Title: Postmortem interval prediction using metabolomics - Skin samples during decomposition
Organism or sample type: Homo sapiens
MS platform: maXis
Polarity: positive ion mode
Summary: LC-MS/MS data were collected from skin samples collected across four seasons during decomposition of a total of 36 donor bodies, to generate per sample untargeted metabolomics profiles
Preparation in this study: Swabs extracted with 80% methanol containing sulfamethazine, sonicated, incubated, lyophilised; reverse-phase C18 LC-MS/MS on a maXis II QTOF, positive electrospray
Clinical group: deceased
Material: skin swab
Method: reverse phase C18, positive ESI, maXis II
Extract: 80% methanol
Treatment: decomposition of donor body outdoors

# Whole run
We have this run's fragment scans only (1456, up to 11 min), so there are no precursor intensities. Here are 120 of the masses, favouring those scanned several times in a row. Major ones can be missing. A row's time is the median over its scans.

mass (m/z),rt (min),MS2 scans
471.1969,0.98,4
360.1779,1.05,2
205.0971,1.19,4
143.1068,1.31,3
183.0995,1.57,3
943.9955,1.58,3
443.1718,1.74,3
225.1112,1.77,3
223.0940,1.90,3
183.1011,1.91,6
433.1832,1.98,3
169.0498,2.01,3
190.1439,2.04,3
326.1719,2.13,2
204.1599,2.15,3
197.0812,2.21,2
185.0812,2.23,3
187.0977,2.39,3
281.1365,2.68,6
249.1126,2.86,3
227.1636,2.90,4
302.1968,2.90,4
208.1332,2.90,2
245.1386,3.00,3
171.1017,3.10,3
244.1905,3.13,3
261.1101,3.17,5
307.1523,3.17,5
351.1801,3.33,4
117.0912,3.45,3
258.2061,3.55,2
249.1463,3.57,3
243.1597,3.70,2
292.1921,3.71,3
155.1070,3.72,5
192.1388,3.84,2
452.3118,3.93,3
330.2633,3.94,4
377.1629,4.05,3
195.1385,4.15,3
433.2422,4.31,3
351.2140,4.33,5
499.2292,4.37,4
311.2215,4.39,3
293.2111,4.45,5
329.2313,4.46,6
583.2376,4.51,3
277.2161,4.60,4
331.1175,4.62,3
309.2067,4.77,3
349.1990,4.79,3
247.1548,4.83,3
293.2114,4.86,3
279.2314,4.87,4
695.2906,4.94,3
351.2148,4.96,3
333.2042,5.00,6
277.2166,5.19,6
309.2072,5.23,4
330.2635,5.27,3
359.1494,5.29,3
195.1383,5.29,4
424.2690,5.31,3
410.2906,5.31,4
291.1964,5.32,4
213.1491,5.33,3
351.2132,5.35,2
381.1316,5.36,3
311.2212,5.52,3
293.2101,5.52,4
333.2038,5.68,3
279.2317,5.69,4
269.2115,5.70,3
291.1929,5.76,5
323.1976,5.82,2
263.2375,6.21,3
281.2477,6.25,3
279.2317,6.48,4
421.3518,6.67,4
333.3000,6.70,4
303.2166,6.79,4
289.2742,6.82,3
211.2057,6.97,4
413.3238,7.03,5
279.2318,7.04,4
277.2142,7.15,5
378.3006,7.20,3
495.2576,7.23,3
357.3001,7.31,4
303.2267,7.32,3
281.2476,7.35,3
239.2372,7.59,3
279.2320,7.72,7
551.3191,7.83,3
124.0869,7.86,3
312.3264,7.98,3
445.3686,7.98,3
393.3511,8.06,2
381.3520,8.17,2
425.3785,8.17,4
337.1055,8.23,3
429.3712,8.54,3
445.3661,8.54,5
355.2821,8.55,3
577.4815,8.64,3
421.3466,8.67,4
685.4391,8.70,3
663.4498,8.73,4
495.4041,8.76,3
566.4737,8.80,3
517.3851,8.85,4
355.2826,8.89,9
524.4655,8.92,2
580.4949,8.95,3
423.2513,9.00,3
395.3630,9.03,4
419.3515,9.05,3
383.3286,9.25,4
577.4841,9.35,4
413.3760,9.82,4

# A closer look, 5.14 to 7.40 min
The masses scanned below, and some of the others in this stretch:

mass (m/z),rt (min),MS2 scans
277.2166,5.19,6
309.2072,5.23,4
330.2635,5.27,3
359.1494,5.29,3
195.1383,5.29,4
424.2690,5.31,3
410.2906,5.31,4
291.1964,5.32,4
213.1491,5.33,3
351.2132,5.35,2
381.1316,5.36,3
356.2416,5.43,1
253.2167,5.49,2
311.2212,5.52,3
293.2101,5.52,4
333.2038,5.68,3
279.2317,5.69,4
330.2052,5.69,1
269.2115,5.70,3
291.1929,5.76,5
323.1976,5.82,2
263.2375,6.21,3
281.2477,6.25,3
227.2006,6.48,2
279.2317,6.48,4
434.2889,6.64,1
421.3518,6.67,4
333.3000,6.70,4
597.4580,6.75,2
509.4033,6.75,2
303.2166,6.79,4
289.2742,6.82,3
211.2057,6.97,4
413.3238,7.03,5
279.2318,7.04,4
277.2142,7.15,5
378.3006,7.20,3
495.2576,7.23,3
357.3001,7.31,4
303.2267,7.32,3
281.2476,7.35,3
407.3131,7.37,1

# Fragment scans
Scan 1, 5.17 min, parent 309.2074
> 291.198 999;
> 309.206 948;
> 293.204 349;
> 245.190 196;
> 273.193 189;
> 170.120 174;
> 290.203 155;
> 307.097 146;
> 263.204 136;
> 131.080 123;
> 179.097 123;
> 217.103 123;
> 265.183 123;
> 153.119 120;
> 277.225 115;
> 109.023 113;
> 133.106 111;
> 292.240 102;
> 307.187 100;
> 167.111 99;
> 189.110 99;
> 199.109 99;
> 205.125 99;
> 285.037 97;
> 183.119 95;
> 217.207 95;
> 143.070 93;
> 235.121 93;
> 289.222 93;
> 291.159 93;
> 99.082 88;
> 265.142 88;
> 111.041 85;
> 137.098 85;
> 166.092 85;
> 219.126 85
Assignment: Best ion formula, uncertain: C18H29O4+. A better scan would help confirm this.

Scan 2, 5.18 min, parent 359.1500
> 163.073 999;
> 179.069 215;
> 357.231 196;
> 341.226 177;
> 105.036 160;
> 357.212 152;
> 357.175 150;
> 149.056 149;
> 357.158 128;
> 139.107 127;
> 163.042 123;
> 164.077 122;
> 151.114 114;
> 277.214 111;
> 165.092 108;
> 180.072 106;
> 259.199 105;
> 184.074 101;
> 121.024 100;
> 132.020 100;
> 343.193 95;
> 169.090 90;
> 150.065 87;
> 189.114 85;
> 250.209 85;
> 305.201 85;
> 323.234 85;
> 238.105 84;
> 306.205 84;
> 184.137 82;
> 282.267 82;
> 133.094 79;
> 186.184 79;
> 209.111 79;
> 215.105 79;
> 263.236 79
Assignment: Composition C20H23O6+; not identified further. A better scan would help confirm this. Much of the strong signal is not assigned to this ion.

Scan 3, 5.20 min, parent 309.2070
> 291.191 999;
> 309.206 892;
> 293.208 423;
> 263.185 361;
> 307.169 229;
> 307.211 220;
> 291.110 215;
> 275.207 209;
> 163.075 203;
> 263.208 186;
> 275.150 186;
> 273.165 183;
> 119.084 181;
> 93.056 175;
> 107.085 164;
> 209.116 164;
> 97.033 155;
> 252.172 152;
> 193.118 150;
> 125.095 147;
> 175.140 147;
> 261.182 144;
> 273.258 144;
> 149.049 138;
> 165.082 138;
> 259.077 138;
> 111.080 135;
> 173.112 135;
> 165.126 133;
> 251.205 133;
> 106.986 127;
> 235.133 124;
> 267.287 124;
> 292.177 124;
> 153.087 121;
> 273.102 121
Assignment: Best ion formula, uncertain: C18H29O4+. A better scan would help confirm this. Much of the strong signal is not assigned to this ion.

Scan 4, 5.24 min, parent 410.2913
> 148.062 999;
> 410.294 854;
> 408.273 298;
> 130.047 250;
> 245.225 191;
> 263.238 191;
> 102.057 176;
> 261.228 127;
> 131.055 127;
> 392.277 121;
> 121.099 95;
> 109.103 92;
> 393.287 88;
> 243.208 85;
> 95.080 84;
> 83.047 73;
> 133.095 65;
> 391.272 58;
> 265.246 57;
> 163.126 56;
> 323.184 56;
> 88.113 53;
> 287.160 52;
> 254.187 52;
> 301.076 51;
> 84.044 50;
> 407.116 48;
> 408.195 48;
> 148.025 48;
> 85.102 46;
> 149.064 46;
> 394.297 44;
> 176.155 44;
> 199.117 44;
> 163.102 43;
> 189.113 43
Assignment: Ion C23H40NO5+, likely [M+H]+ of C23H39NO5; structure open.
Annotated peaks: 410.294 = C23H40NO5+ precursor; 392.277 = C23H38NO4+; 323.184 = C18H27O5+; 263.238 = C18H31O+; 245.225 = C18H29+; 189.113 = C9H17O4+; 148.062 = C5H10NO4+; 148.025 = C4H6NO5+; 109.103 = C8H13+; 88.113 = C5H14N+; 85.102 = C6H13+; 84.044 = C4H6NO+

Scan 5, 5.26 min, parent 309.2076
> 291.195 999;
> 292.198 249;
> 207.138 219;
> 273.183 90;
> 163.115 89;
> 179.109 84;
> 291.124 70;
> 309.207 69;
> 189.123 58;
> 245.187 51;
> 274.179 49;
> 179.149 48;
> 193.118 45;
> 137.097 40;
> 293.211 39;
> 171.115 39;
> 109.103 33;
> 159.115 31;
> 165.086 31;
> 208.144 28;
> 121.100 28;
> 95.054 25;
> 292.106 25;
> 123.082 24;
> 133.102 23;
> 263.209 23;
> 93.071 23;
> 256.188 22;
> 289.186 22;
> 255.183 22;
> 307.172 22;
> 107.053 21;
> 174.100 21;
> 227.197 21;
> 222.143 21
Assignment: Best ion formula, uncertain: C18H29O4+.
Annotated peaks: 309.207 = C18H29O4+ precursor; 291.195 = C18H27O3+; 273.183 = C18H25O2+; 207.138 = C13H19O2+; 137.097 = C9H13O+

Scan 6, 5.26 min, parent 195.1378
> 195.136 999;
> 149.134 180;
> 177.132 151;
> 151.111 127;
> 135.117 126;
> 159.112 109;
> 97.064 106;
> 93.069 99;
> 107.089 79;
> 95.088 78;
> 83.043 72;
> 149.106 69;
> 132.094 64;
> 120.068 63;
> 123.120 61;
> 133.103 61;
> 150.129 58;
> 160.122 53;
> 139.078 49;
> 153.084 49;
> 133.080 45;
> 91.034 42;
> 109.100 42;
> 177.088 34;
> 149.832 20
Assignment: Composition C12H19O2+; not identified further.

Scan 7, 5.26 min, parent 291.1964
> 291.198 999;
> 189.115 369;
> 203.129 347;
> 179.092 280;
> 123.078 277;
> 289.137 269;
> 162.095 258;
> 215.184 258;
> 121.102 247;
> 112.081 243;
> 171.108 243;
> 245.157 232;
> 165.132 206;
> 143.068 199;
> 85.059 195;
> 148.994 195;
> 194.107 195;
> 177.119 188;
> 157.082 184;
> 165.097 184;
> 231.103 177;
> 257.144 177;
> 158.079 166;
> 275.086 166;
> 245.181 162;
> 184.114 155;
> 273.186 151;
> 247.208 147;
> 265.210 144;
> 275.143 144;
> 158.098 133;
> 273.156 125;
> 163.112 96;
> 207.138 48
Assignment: Best ion formula, uncertain: C18H27O3+. A better scan would help confirm this. Much of the strong signal is not assigned to this ion.

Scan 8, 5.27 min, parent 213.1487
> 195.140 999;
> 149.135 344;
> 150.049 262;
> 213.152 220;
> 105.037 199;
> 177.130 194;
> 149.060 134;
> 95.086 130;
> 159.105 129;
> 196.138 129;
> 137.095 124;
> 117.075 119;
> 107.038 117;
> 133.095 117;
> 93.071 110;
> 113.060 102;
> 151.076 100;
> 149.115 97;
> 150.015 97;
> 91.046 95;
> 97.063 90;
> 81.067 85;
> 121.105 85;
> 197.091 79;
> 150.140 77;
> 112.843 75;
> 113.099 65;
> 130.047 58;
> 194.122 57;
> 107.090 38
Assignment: Ion C12H21O3+, likely [M+H]+ of C12H20O3; structure open.

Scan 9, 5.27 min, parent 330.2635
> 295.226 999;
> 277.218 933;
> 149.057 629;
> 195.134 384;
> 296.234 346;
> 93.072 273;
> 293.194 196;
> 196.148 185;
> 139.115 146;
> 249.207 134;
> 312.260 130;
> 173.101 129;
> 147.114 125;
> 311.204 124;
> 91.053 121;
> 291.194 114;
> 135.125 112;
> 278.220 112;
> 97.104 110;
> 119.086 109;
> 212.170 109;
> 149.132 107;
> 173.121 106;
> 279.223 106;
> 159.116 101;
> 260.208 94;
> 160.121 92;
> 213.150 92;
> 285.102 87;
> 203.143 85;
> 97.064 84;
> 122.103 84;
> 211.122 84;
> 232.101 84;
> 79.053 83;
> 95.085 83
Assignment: Composition C18H36NO4+; not identified further. Much of the strong signal is not assigned to this ion.

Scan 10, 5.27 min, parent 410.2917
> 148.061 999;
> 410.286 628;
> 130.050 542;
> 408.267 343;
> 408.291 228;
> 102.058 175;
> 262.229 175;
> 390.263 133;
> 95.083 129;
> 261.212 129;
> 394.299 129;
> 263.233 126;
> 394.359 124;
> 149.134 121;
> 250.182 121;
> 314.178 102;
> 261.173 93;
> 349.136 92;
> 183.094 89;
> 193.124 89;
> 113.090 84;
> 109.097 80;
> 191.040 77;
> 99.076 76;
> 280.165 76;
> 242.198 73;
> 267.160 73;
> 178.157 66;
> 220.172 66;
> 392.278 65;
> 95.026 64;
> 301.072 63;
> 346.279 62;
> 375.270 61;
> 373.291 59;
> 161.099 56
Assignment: Best ion formula, uncertain: C23H40NO5+.
Annotated peaks: 410.286 = C23H40NO5+ precursor; 392.278 = C23H38NO4+; 267.160 = C15H23O4+; 250.182 = C15H24NO2+; 220.172 = C14H22NO+; 193.124 = C12H17O2+; 178.157 = C12H20N+; 148.061 = C5H10NO4+; 130.050 = C5H8NO3+

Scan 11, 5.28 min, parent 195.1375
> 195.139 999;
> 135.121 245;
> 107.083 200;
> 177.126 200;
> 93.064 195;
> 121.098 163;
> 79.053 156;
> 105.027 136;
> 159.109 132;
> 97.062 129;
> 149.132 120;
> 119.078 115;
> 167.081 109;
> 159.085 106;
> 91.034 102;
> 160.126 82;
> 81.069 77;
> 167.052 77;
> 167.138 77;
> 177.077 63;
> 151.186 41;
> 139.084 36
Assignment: Best ion formula, uncertain: C12H19O2+. Much of the strong signal is not assigned to this ion.

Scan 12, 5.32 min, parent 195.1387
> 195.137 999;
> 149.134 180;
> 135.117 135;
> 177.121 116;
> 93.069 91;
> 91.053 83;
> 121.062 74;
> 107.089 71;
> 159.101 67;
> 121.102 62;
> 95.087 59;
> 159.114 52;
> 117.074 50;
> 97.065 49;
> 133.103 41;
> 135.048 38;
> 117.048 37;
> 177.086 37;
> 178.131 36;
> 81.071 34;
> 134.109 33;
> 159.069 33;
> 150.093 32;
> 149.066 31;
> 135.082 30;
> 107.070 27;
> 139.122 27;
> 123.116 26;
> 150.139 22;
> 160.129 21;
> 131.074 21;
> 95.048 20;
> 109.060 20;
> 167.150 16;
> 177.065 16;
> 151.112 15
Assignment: Composition C12H19O2+; not identified further.
Possible structures for C12H18O2 [M+H]+ (probability): 3a-butyl-3,4,5,7a-tetrahydro-1-benzofuran-2-one, CCCCC12CCC=CC1OC(=O)C2: 9%; Cnidilide, CCCCC1OC(=O)C2C=CCCC12: 3%; C=C(C)C1CC=C(C)C(OC(C)=O)C1: 3%; 8-[(Z)-pent-2-enyl]-2-oxabicyclo[3.2.1]octan-3-one, CCC=CCC1C2CCC1OC(=O)C2: 3%; something else: 82%
Annotated peaks: 195.137 = C12H19O2+ precursor; 151.112 = C10H15O+; 149.134 = C11H17+; 135.117 = C10H15+; 135.082 = C9H11O+; 133.103 = C10H13+; 123.116 = C9H15+; 121.102 = C9H13+; 97.065 = C6H9O+; 95.087 = C7H11+; 95.048 = C6H7O+; 93.069 = C7H9+; 91.053 = C7H7+; 81.071 = C6H9+

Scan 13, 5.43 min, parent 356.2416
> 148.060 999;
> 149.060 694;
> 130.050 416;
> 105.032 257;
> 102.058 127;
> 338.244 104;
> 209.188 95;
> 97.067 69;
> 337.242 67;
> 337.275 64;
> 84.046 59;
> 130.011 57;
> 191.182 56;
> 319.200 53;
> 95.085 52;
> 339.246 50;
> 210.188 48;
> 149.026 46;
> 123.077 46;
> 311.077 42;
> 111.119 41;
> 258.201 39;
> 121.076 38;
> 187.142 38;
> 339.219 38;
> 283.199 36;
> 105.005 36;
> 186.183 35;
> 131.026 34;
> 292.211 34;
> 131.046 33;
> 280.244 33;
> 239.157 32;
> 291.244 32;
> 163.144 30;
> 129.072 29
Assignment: Ion C19H34NO5+, likely [M+H]+ of C19H33NO5; structure open. Class: Carboxylic acids and derivatives.
Annotated peaks: 209.188 = C14H25O+; 149.060 = C9H9O2+; 148.060 = C5H10NO4+; 130.050 = C5H8NO3+; 111.119 = C8H15+; 105.032 = C7H5O+; 95.085 = C7H11+

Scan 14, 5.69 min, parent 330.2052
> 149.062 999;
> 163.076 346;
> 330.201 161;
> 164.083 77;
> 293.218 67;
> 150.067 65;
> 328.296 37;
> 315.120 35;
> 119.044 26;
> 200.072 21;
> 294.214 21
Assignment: Best ion formula, uncertain: C20H28NO3+.
Annotated peaks: 163.076 = C10H11O2+; 149.062 = C9H9O2+

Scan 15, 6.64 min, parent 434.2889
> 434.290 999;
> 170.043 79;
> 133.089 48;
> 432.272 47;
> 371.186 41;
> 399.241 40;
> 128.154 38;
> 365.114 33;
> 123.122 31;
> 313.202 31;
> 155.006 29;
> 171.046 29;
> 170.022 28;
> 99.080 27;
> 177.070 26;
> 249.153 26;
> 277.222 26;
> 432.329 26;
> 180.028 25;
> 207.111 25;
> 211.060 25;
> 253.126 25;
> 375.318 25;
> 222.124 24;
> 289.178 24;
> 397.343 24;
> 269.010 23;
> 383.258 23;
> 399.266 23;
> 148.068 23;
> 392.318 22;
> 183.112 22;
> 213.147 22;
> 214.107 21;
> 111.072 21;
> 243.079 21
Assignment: Composition C23H41NNaO5+; not identified further. Another ion of the same compound would help confirm this.

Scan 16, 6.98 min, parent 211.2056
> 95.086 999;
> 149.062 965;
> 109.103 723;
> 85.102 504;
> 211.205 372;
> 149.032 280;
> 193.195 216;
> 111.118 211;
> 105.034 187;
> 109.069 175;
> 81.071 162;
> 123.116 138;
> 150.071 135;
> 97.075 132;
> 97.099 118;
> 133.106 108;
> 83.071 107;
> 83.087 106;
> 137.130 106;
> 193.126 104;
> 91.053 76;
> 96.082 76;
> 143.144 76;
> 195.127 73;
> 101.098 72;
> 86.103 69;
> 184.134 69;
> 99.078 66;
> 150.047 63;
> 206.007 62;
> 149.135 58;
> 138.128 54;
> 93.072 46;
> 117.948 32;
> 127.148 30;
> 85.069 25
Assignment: Composition C14H27O+; not identified further.
Annotated peaks: 211.205 = C14H27O+ precursor; 193.195 = C14H25+; 143.144 = C9H19O+; 123.116 = C9H15+; 111.118 = C8H15+; 109.103 = C8H13+; 95.086 = C7H11+; 93.072 = C7H9+; 85.102 = C6H13+; 83.087 = C6H11+; 81.071 = C6H9+

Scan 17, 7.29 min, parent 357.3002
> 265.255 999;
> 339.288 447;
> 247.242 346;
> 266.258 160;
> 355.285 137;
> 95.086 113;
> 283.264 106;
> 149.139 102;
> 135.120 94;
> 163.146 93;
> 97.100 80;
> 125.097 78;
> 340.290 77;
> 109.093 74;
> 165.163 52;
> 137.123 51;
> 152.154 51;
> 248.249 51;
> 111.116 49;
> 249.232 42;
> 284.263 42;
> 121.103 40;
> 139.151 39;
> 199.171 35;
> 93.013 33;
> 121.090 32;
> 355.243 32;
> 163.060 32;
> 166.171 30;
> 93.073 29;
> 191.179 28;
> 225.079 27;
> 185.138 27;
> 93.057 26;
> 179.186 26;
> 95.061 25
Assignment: Tentative: MG 18:1 (C21H40O4, [M+H]+). (monoacylglycerol).
Annotated peaks: 339.288 = C21H39O3+; 283.264 = C18H35O2+; 265.255 = C18H33O+; 247.242 = C18H31+; 165.163 = C12H21+; 125.097 = C8H13O+; 111.116 = C8H15+; 97.100 = C7H13+; 95.086 = C7H11+

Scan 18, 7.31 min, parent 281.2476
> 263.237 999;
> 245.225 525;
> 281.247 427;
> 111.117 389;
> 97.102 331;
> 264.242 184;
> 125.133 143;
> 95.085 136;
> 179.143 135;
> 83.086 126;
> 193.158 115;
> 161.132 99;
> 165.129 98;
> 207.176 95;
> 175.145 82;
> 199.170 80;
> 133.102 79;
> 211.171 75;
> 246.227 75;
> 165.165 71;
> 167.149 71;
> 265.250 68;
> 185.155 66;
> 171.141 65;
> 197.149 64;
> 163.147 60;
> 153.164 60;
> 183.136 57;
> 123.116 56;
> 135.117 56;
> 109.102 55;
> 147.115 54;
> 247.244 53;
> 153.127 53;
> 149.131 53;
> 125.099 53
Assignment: Composition C18H33O2+; not identified further. Class: Fatty Acyls.
Annotated peaks: 281.247 = C18H33O2+ precursor; 263.237 = C18H31O+; 245.225 = C18H29+; 211.171 = C13H23O2+; 207.176 = C14H23O+; 199.170 = C12H23O2+; 193.158 = C13H21O+; 185.155 = C11H21O2+; 183.136 = C11H19O2+; 179.143 = C12H19O+; 165.165 = C12H21+; 165.129 = C11H17O+; 163.147 = C12H19+; 153.164 = C11H21+; 153.127 = C10H17O+; 149.131 = C11H17+; 135.117 = C10H15+; 133.102 = C10H13+; 125.133 = C9H17+; 123.116 = C9H15+; 111.117 = C8H15+; 109.102 = C8H13+; 97.102 = C7H13+; 95.085 = C7H11+; 83.086 = C6H11+

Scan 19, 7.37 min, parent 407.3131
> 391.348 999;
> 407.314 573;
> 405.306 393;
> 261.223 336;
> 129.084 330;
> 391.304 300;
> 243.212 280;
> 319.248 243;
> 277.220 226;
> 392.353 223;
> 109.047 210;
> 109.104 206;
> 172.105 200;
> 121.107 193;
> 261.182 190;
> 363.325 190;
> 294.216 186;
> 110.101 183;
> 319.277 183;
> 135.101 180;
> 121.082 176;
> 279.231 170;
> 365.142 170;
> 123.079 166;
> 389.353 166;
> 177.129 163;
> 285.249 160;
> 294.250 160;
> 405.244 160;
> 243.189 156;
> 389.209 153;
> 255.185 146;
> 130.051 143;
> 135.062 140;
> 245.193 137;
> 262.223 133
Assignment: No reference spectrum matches. Formula: undetermined. Precursor loses CO2 to 363.325. Fragments with one fitting formula: 135.101 C6H15O3+.

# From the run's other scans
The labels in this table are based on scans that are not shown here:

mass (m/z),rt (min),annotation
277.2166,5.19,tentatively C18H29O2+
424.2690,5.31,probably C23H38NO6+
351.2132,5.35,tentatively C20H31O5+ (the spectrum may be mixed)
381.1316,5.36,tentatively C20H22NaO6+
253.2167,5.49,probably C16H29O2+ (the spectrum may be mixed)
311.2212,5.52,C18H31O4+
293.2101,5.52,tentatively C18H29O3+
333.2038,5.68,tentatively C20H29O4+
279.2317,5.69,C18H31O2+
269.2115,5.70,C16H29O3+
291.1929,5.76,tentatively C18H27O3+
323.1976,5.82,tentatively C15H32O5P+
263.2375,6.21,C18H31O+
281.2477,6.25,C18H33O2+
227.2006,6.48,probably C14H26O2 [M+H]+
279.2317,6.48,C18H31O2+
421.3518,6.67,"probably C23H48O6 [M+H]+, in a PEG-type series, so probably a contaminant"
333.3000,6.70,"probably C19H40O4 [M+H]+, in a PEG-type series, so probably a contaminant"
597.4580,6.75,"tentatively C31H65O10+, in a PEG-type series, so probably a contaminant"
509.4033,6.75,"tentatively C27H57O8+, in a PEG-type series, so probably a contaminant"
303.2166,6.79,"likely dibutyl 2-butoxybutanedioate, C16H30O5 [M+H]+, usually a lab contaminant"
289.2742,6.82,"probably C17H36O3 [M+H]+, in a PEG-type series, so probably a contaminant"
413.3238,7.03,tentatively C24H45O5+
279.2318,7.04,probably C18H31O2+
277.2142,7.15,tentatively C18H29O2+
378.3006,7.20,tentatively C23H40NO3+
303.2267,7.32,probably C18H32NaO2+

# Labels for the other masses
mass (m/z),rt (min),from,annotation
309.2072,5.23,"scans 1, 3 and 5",tentatively C18H29O4+
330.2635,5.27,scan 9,probably C18H36NO4+ (the spectrum may be mixed)
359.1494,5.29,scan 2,probably C20H23O6+ (the spectrum may be mixed)
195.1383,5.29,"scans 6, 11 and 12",probably C12H19O2+
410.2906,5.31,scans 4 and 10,probably C23H39NO5 [M+H]+
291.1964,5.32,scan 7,tentatively C18H27O3+ (the spectrum may be mixed)
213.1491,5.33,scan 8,probably C12H20O3 [M+H]+
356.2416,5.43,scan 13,probably C19H33NO5 [M+H]+
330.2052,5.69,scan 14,tentatively C20H28NO3+
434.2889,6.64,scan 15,probably C23H41NNaO5+
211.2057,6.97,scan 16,C14H27O+
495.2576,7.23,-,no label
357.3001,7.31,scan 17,"tentatively MG 18:1 or an isomer, C21H40O4 [M+H]+"
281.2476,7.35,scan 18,C18H33O2+
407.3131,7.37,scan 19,no label